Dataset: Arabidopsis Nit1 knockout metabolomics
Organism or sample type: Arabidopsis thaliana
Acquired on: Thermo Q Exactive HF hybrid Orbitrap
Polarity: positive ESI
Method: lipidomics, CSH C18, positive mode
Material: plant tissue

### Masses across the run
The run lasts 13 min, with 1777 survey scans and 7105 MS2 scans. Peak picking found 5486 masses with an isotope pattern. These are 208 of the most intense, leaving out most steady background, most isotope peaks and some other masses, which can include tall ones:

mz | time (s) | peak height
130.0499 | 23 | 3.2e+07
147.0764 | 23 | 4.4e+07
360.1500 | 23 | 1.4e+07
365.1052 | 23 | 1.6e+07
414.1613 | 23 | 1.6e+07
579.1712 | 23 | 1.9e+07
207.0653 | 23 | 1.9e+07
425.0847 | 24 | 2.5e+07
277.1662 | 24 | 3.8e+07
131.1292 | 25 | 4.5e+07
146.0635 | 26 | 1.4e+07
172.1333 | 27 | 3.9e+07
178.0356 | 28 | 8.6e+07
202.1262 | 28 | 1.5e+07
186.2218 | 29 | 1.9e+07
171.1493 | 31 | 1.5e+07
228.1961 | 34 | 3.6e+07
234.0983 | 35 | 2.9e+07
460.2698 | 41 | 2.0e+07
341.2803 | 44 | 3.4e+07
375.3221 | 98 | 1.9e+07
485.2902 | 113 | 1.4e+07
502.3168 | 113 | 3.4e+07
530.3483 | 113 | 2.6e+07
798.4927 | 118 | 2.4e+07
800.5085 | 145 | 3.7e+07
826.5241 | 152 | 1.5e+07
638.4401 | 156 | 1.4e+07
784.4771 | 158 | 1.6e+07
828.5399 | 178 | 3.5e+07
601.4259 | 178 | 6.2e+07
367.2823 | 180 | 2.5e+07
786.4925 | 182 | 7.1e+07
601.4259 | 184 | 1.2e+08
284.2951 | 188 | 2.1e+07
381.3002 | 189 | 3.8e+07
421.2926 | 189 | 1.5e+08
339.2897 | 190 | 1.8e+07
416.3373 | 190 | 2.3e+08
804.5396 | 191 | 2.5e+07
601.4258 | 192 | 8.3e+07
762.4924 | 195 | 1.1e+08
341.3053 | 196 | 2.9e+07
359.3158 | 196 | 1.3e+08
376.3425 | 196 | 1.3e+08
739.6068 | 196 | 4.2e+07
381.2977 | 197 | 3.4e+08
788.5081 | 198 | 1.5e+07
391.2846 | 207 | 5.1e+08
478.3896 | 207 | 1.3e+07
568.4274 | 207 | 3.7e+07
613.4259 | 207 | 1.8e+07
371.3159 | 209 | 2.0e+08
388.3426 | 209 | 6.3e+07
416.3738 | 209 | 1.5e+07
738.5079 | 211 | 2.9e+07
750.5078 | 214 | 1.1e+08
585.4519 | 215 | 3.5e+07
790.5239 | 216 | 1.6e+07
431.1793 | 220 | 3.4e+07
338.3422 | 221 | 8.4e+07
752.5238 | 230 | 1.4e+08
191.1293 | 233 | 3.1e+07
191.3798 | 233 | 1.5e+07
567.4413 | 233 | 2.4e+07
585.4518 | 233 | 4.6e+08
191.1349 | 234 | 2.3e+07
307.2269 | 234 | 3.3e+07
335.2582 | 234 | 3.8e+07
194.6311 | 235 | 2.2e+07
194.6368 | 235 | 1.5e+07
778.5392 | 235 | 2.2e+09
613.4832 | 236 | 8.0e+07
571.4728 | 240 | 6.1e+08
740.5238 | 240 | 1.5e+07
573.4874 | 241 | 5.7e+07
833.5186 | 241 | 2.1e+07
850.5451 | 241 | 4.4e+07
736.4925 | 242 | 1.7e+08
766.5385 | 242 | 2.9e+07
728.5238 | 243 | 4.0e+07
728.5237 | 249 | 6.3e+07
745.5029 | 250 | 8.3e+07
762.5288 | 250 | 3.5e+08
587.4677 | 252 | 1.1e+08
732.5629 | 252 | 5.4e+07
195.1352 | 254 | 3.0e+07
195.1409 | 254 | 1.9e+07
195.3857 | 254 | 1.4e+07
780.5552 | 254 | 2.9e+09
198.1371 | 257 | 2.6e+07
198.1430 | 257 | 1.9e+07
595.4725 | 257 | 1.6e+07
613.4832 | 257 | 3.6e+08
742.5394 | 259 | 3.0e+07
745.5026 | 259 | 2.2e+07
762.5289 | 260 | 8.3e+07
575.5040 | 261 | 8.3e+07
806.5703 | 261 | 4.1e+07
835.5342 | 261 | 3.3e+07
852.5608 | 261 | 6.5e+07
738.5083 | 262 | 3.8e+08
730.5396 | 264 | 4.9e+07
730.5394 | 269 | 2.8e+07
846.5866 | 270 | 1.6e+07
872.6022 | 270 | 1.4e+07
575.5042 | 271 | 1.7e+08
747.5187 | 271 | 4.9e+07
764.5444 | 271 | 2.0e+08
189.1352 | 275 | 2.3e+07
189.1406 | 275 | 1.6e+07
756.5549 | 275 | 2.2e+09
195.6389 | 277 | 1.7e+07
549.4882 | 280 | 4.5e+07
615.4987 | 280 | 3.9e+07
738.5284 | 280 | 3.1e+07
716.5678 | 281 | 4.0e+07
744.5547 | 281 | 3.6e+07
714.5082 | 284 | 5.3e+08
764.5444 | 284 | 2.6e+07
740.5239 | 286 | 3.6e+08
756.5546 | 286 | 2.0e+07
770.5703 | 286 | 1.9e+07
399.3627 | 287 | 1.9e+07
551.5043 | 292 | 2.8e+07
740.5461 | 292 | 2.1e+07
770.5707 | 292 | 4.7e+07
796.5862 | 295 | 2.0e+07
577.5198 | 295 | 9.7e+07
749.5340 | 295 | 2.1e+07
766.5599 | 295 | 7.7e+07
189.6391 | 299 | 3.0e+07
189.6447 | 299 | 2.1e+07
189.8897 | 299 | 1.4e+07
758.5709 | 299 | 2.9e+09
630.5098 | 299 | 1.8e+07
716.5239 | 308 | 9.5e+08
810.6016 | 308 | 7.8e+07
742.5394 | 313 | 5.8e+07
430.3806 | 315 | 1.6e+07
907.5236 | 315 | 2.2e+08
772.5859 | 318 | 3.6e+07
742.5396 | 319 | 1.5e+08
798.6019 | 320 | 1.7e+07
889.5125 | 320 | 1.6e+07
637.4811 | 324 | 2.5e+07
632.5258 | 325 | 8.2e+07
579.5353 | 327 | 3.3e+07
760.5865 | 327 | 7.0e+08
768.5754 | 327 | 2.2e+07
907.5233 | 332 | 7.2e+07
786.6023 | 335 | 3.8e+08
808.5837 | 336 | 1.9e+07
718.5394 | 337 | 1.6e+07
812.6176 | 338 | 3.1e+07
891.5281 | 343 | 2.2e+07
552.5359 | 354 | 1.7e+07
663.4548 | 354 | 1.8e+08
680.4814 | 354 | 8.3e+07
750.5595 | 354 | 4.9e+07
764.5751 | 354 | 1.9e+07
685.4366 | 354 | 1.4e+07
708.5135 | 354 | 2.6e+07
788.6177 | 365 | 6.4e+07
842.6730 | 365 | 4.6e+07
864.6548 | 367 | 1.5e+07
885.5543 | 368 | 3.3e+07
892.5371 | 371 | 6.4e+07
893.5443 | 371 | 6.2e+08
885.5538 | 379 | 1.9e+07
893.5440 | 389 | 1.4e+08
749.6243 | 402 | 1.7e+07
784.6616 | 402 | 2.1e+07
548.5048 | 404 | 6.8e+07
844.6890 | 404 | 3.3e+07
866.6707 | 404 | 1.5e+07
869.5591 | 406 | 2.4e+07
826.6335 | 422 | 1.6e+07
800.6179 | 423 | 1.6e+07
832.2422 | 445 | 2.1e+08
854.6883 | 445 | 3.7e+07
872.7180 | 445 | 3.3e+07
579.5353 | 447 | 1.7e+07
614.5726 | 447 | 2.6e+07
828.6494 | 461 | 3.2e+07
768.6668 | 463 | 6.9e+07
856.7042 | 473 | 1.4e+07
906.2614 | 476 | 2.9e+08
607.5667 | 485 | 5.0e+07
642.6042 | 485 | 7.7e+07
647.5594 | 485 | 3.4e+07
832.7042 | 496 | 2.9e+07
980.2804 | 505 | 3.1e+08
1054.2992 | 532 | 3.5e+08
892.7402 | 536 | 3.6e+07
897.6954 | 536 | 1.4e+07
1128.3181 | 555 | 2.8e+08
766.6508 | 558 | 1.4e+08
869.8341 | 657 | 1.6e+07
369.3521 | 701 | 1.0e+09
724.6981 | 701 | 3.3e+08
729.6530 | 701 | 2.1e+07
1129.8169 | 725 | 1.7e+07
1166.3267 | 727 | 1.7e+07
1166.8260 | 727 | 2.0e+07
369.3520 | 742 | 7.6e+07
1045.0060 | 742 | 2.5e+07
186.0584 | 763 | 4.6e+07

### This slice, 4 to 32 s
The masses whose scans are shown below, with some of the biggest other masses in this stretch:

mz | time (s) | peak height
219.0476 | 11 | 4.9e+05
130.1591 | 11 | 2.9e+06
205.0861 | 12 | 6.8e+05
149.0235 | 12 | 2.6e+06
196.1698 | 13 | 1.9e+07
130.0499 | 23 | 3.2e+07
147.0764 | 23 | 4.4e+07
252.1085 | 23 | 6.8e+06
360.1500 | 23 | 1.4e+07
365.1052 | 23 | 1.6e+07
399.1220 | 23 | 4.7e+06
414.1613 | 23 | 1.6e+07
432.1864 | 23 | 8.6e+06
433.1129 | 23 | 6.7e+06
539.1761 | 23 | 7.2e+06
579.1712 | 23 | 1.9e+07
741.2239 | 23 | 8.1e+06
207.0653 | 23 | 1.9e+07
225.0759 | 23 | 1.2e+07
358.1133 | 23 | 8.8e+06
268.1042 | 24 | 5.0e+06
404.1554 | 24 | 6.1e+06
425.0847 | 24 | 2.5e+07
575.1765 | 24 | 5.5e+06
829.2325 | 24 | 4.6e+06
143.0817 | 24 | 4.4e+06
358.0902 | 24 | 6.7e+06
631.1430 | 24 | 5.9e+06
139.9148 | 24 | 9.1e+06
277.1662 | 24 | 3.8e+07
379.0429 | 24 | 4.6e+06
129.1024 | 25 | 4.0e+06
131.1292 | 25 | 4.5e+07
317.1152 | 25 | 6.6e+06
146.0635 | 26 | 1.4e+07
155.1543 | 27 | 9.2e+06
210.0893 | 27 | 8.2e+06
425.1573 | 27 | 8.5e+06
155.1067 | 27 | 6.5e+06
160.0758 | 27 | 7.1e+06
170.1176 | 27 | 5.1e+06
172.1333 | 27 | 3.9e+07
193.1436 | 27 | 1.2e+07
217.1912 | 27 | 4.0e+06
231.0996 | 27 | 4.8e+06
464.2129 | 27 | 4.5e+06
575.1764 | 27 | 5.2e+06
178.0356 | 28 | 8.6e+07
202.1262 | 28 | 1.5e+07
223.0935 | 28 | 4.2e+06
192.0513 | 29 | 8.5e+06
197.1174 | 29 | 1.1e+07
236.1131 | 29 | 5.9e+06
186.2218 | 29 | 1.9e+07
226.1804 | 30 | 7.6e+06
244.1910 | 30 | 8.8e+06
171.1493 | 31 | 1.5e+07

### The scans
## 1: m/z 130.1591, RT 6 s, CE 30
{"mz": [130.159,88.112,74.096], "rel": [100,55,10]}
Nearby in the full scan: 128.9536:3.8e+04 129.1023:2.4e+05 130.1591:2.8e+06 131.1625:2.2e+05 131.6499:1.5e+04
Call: Ion formula C8H20N+; adduct and structure open. (p = 1.00). Class: Organonitrogen compounds.
Peak assignments:
74.096: C4H12N+
88.112: C5H14N+
130.159: precursor

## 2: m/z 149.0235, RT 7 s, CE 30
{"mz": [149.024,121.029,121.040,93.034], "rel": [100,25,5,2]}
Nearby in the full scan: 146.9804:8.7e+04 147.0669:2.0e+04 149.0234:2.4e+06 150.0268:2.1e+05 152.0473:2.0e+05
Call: Ion formula C8H5O3+; adduct and structure open. (p = 1.00).
Peak assignments:
93.034: C6H5O+
121.029: C7H5O2+
149.024: precursor

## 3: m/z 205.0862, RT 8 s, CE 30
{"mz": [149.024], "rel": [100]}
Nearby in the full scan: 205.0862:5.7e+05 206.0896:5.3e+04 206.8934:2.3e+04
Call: Ion formula C12H13O3+; adduct and structure open. (p = 1.00).
Peak assignments:
149.024: C8H5O3+

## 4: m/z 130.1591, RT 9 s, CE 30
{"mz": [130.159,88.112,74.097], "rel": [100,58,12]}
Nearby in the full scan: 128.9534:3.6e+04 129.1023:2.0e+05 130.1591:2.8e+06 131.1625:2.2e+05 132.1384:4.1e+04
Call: Ion formula C8H20N+; adduct and structure open. (p = 1.00). Class: Organonitrogen compounds.
Peak assignments:
74.097: C4H12N+
88.112: C5H14N+
130.159: precursor

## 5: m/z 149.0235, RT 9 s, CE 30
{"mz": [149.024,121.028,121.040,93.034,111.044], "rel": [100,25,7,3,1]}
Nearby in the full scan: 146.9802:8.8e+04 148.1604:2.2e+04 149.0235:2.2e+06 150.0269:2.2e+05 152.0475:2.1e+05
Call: Ion formula C8H5O3+; adduct and structure open. (p = 1.00).
Peak assignments:
93.034: C6H5O+
121.028: C7H5O2+
149.024: precursor

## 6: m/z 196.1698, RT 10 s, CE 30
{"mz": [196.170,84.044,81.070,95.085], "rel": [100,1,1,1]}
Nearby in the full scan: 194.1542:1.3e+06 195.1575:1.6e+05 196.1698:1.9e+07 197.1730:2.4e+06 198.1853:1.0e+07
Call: Ion formula C12H22NO+; adduct and structure open. (p = 1.00).
Peak assignments:
81.070: C6H9+
84.044: C4H6NO+
95.085: C7H11+
196.170: precursor

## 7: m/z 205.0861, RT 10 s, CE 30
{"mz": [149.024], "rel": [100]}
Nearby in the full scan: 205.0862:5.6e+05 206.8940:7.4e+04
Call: Ion formula C12H13O3+; adduct and structure open. (p = 0.97).
Peak assignments:
149.024: C8H5O3+

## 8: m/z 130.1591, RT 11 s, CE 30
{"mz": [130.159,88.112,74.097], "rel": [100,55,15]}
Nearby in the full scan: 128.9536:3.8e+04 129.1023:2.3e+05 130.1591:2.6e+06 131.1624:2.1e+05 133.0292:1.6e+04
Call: Ion formula C8H20N+; adduct and structure open. (p = 1.00). Class: Organonitrogen compounds.
Peak assignments:
74.097: C4H12N+
88.112: C5H14N+
130.159: precursor

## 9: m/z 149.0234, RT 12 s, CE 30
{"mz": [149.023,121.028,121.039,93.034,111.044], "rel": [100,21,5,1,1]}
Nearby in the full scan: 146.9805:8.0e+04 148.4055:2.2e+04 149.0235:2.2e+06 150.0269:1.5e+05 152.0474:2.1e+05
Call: Ion formula C8H5O3+; adduct and structure open. (p = 1.00).
Peak assignments:
93.034: C6H5O+
121.028: C7H5O2+
149.023: precursor

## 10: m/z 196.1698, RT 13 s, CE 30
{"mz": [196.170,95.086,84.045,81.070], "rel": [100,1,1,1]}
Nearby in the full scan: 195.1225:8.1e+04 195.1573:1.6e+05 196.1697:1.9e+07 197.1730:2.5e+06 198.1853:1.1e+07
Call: Ion formula C12H22NO+; adduct and structure open. (p = 1.00).
Peak assignments:
81.070: C6H9+
84.045: C4H6NO+
95.086: C7H11+
196.170: precursor

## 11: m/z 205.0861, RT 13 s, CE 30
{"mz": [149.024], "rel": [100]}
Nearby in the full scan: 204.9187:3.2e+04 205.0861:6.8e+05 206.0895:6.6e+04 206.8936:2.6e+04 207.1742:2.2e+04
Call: Ion formula C12H13O3+; adduct and structure open. (p = 1.00).
Structure candidates for C12H14O4 [M+H-H2O]+, most likely first:
Diethyl phthalate, CCOC(=O)c1ccccc1C(=O)OCC: 0.27
something else: 0.73
Peak assignments:
149.024: C8H5O3+

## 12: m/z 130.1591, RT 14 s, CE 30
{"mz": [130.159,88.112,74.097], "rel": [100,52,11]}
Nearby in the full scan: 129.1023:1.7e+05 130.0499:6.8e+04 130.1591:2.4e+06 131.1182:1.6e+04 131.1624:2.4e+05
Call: Ion formula C8H20N+; adduct and structure open. (p = 1.00). Class: Organonitrogen compounds.
Peak assignments:
74.097: C4H12N+
88.112: C5H14N+
130.159: precursor

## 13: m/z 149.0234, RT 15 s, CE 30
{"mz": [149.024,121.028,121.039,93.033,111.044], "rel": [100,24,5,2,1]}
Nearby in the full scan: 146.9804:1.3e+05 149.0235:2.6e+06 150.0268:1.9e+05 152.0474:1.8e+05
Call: Ion formula C8H5O3+; adduct and structure open. (p = 1.00).
Peak assignments:
93.033: C6H5O+
121.028: C7H5O2+
149.024: precursor

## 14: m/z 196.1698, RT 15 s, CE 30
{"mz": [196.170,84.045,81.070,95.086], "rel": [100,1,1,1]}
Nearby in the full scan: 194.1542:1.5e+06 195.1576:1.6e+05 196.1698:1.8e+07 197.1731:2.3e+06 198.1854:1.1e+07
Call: Ion formula C12H22NO+; adduct and structure open. (p = 1.00).
Peak assignments:
81.070: C6H9+
84.045: C4H6NO+
95.086: C7H11+
196.170: precursor

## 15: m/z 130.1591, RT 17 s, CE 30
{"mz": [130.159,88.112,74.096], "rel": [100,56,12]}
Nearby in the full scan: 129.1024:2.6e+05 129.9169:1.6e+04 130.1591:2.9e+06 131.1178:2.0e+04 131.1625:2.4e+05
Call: Ion formula C8H20N+; adduct and structure open. (p = 1.00). Class: Organonitrogen compounds.
Peak assignments:
74.096: C4H12N+
88.112: C5H14N+
130.159: precursor

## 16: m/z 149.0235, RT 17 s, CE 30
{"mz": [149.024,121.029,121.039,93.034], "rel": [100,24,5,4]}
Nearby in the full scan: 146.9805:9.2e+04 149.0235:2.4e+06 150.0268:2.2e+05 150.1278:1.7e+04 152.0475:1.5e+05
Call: Ion formula C8H5O3+; adduct and structure open. (p = 1.00).
Peak assignments:
93.034: C6H5O+
121.029: C7H5O2+
149.024: precursor

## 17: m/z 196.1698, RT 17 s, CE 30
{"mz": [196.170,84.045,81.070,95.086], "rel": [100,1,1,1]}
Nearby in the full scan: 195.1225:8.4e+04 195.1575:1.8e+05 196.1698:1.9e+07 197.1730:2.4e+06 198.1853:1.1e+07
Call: Ion formula C12H22NO+; adduct and structure open. (p = 1.00).
Peak assignments:
81.070: C6H9+
84.045: C4H6NO+
95.086: C7H11+
196.170: precursor

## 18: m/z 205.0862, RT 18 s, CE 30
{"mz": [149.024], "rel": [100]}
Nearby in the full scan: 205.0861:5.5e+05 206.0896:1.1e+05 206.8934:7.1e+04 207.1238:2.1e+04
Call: Ion formula C12H13O3+; adduct and structure open. (p = 0.97).
Peak assignments:
149.024: C8H5O3+

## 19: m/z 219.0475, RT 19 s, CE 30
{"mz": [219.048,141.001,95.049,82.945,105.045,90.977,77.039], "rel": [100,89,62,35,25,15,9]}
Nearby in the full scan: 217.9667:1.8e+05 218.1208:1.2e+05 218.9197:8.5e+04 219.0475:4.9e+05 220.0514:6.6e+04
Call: Ion C12H11O2S+, likely [M+H]+ of C12H10O2S; structure open. (p = 0.97). Class: Benzene and substituted derivatives.
Structure candidates for C12H10O2S [M+H]+, most likely first:
Diphenylsulfone, O=S(=O)(c1ccccc1)c1ccccc1: 0.44
something else: 0.56
Peak assignments:
77.039: C6H5+
95.049: C6H7O+
141.001: C6H5O2S+
219.048: precursor

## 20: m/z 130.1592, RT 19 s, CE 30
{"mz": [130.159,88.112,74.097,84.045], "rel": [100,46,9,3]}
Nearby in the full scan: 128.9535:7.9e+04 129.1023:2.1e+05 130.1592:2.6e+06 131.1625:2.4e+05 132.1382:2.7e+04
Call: Ion formula C8H20N+; adduct and structure open. (p = 1.00). Class: Organonitrogen compounds.
Peak assignments:
74.097: C4H12N+
88.112: C5H14N+
130.159: precursor

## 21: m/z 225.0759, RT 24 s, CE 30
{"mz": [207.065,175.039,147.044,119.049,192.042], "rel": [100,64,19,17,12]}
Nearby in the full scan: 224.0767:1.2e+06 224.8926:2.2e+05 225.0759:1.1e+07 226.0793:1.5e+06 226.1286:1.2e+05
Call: [M+H]+ of Sinapic acid (C11H12O5); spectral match. COc1cc(C=CC(=O)O)cc(OC)c1O. Compound class: Cinnamic acids and derivatives.
Peak assignments:
119.049: C8H7O+
147.044: C9H7O2+ coumaroyl acylium
175.039: C10H7O3+
192.042: C10H8O4+•
207.065: C11H11O4+

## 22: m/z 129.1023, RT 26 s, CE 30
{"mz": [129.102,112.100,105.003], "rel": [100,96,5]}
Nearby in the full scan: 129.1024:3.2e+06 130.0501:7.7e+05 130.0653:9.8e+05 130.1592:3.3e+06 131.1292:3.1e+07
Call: Formula candidates: C6H13N2O+, score 0.57.

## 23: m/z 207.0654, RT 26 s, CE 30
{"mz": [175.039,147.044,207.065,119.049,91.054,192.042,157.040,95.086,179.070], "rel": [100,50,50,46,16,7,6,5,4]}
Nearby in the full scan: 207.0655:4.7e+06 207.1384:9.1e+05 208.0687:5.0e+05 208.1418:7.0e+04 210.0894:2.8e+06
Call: Comes out with scan 21, and together they fit one molecule, C11H12O5, as [M+H]+ there and [M+H-H2O]+ here. The ion is then C11H11O4+.
Peak assignments:
91.054: C7H7+
119.049: C8H7O+
147.044: C9H7O2+
175.039: C10H7O3+
179.070: C10H11O3+
207.065: precursor

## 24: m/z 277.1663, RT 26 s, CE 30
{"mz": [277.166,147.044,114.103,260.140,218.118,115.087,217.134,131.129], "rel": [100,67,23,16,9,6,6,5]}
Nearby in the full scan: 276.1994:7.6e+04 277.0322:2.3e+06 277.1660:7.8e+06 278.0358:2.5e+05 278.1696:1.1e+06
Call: Formula C14H20N4O2, ion [M+H]+. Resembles Coumaroyl agmatine (NC(N)=NCCCCNC(=O)C=Cc1ccc(O)cc1) but not peak for peak; possibly an isomer. Class: Cinnamic acids and derivatives.
Peak assignments:
114.103: C5H12N3+
115.087: C5H11N2O+
131.129: C5H15N4+
147.044: C9H7O2+
217.134: C13H17N2O+
218.118: C13H16NO2+
260.140: C14H18N3O2+
277.166: precursor

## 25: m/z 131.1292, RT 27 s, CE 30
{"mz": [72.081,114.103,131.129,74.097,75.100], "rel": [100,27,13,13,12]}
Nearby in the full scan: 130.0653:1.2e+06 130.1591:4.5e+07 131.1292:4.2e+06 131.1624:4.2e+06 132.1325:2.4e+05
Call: Ion formula C5H15N4+; adduct and structure open. (p = 1.00). Class: Organonitrogen compounds.
Structure candidates for C5H14N4 [M+H]+, most likely first:
Agmatine, N=C(N)NCCCCN: 0.14
4-(Aminobutyl)guanidine, CCCC(N)NC(=N)N: 0.04
something else: 0.82
Peak assignments:
72.081: C4H10N+
74.097: C4H12N+
114.103: C5H12N3+
131.129: precursor

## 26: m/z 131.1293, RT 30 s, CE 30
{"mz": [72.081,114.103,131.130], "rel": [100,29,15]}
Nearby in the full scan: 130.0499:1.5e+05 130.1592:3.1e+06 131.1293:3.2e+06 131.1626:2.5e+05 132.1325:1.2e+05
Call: Best structure, with high confidence: Agmatine, N=C(N)NCCCCN (C5H14N4, [M+H]+). (p = 0.92). Class: Organonitrogen compounds.
Structure candidates for C5H14N4 [M+H]+, most likely first:
Agmatine, N=C(N)NCCCCN: 0.92
something else: 0.08
Peak assignments:
72.081: C4H10N+ from *CCCCN
114.103: C5H12N3+
131.130: precursor

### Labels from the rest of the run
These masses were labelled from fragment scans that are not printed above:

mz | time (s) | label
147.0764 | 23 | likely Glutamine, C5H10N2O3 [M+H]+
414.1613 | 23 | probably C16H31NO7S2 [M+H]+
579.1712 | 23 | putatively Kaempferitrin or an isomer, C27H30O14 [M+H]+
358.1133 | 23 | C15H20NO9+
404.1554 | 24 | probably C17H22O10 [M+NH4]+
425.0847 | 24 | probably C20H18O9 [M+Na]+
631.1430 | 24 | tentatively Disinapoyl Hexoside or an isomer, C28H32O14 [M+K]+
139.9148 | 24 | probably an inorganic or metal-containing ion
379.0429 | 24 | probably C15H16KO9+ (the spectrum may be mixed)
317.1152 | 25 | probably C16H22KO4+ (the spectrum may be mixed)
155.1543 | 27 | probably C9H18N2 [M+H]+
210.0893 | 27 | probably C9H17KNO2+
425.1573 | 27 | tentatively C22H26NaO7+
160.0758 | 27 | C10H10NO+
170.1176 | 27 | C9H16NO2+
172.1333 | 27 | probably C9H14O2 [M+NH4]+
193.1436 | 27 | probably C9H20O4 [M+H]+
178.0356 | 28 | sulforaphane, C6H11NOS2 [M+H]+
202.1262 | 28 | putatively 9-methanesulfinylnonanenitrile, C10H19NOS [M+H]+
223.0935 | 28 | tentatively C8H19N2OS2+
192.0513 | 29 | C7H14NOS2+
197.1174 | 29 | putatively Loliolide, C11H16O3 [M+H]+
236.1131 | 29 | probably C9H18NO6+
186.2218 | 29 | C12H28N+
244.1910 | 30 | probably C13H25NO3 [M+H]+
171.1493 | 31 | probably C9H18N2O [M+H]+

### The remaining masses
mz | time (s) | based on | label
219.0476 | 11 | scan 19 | probably C12H10O2S [M+H]+
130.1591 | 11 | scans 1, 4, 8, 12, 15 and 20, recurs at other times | C8H20N+ (perhaps background, or a peak's tail)
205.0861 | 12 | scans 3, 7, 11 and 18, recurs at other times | C12H13O3+ (perhaps background, or a peak's tail)
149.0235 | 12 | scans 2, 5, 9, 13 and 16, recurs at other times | C8H5O3+ (perhaps background, or a peak's tail)
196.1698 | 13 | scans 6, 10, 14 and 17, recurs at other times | C12H22NO+ (perhaps background, or a peak's tail)
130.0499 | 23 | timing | probably [M+H-NH3]+ of the molecule that gives 147.0764 (likely Glutamine)
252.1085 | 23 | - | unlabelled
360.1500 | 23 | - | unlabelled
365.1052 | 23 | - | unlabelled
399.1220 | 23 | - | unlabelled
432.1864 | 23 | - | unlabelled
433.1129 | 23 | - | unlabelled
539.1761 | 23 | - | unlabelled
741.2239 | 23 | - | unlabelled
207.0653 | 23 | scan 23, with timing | probably [M+H-H2O]+ of the molecule that gives 225.0759 (putatively Sinapic acid)
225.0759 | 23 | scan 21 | putatively Sinapic acid, C11H12O5 [M+H]+
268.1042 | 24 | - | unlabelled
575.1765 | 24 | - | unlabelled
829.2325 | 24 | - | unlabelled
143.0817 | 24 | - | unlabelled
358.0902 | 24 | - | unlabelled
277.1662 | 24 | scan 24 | tentatively Coumaroyl agmatine or an isomer, C14H20N4O2 [M+H]+
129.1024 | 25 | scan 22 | unlabelled
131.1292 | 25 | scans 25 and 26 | Agmatine, C5H14N4 [M+H]+
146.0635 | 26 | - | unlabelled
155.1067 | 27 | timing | probably [M+H]+ of the molecule that gives 172.1333 (C9H14O2)
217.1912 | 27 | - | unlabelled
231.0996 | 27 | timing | probably [M+K]+ of the molecule that gives 193.1436 (C9H20O4)
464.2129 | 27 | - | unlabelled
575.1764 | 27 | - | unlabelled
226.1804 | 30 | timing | probably [M+H-H2O]+ of the molecule that gives 244.1910 (C13H25NO3)

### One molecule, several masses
- At 23 s, 2 masses probably come from one molecule, likely Glutamine (C5H10N2O3): 147.0764 [M+H]+ and 130.0499 [M+H-NH3]+.
- At 23 s, 2 masses probably come from one molecule, putatively Sinapic acid (C11H12O5): 225.0759 [M+H]+ and 207.0653 [M+H-H2O]+.
- At 27 s, 2 masses probably come from one molecule, C9H14O2: 172.1333 [M+NH4]+ and 155.1067 [M+H]+.
- At 27 s, 2 masses probably come from one molecule, C9H20O4: 193.1436 [M+H]+ and 231.0996 [M+K]+.
- At 30 s, 2 masses probably come from one molecule, C13H25NO3: 244.1910 [M+H]+ and 226.1804 [M+H-H2O]+.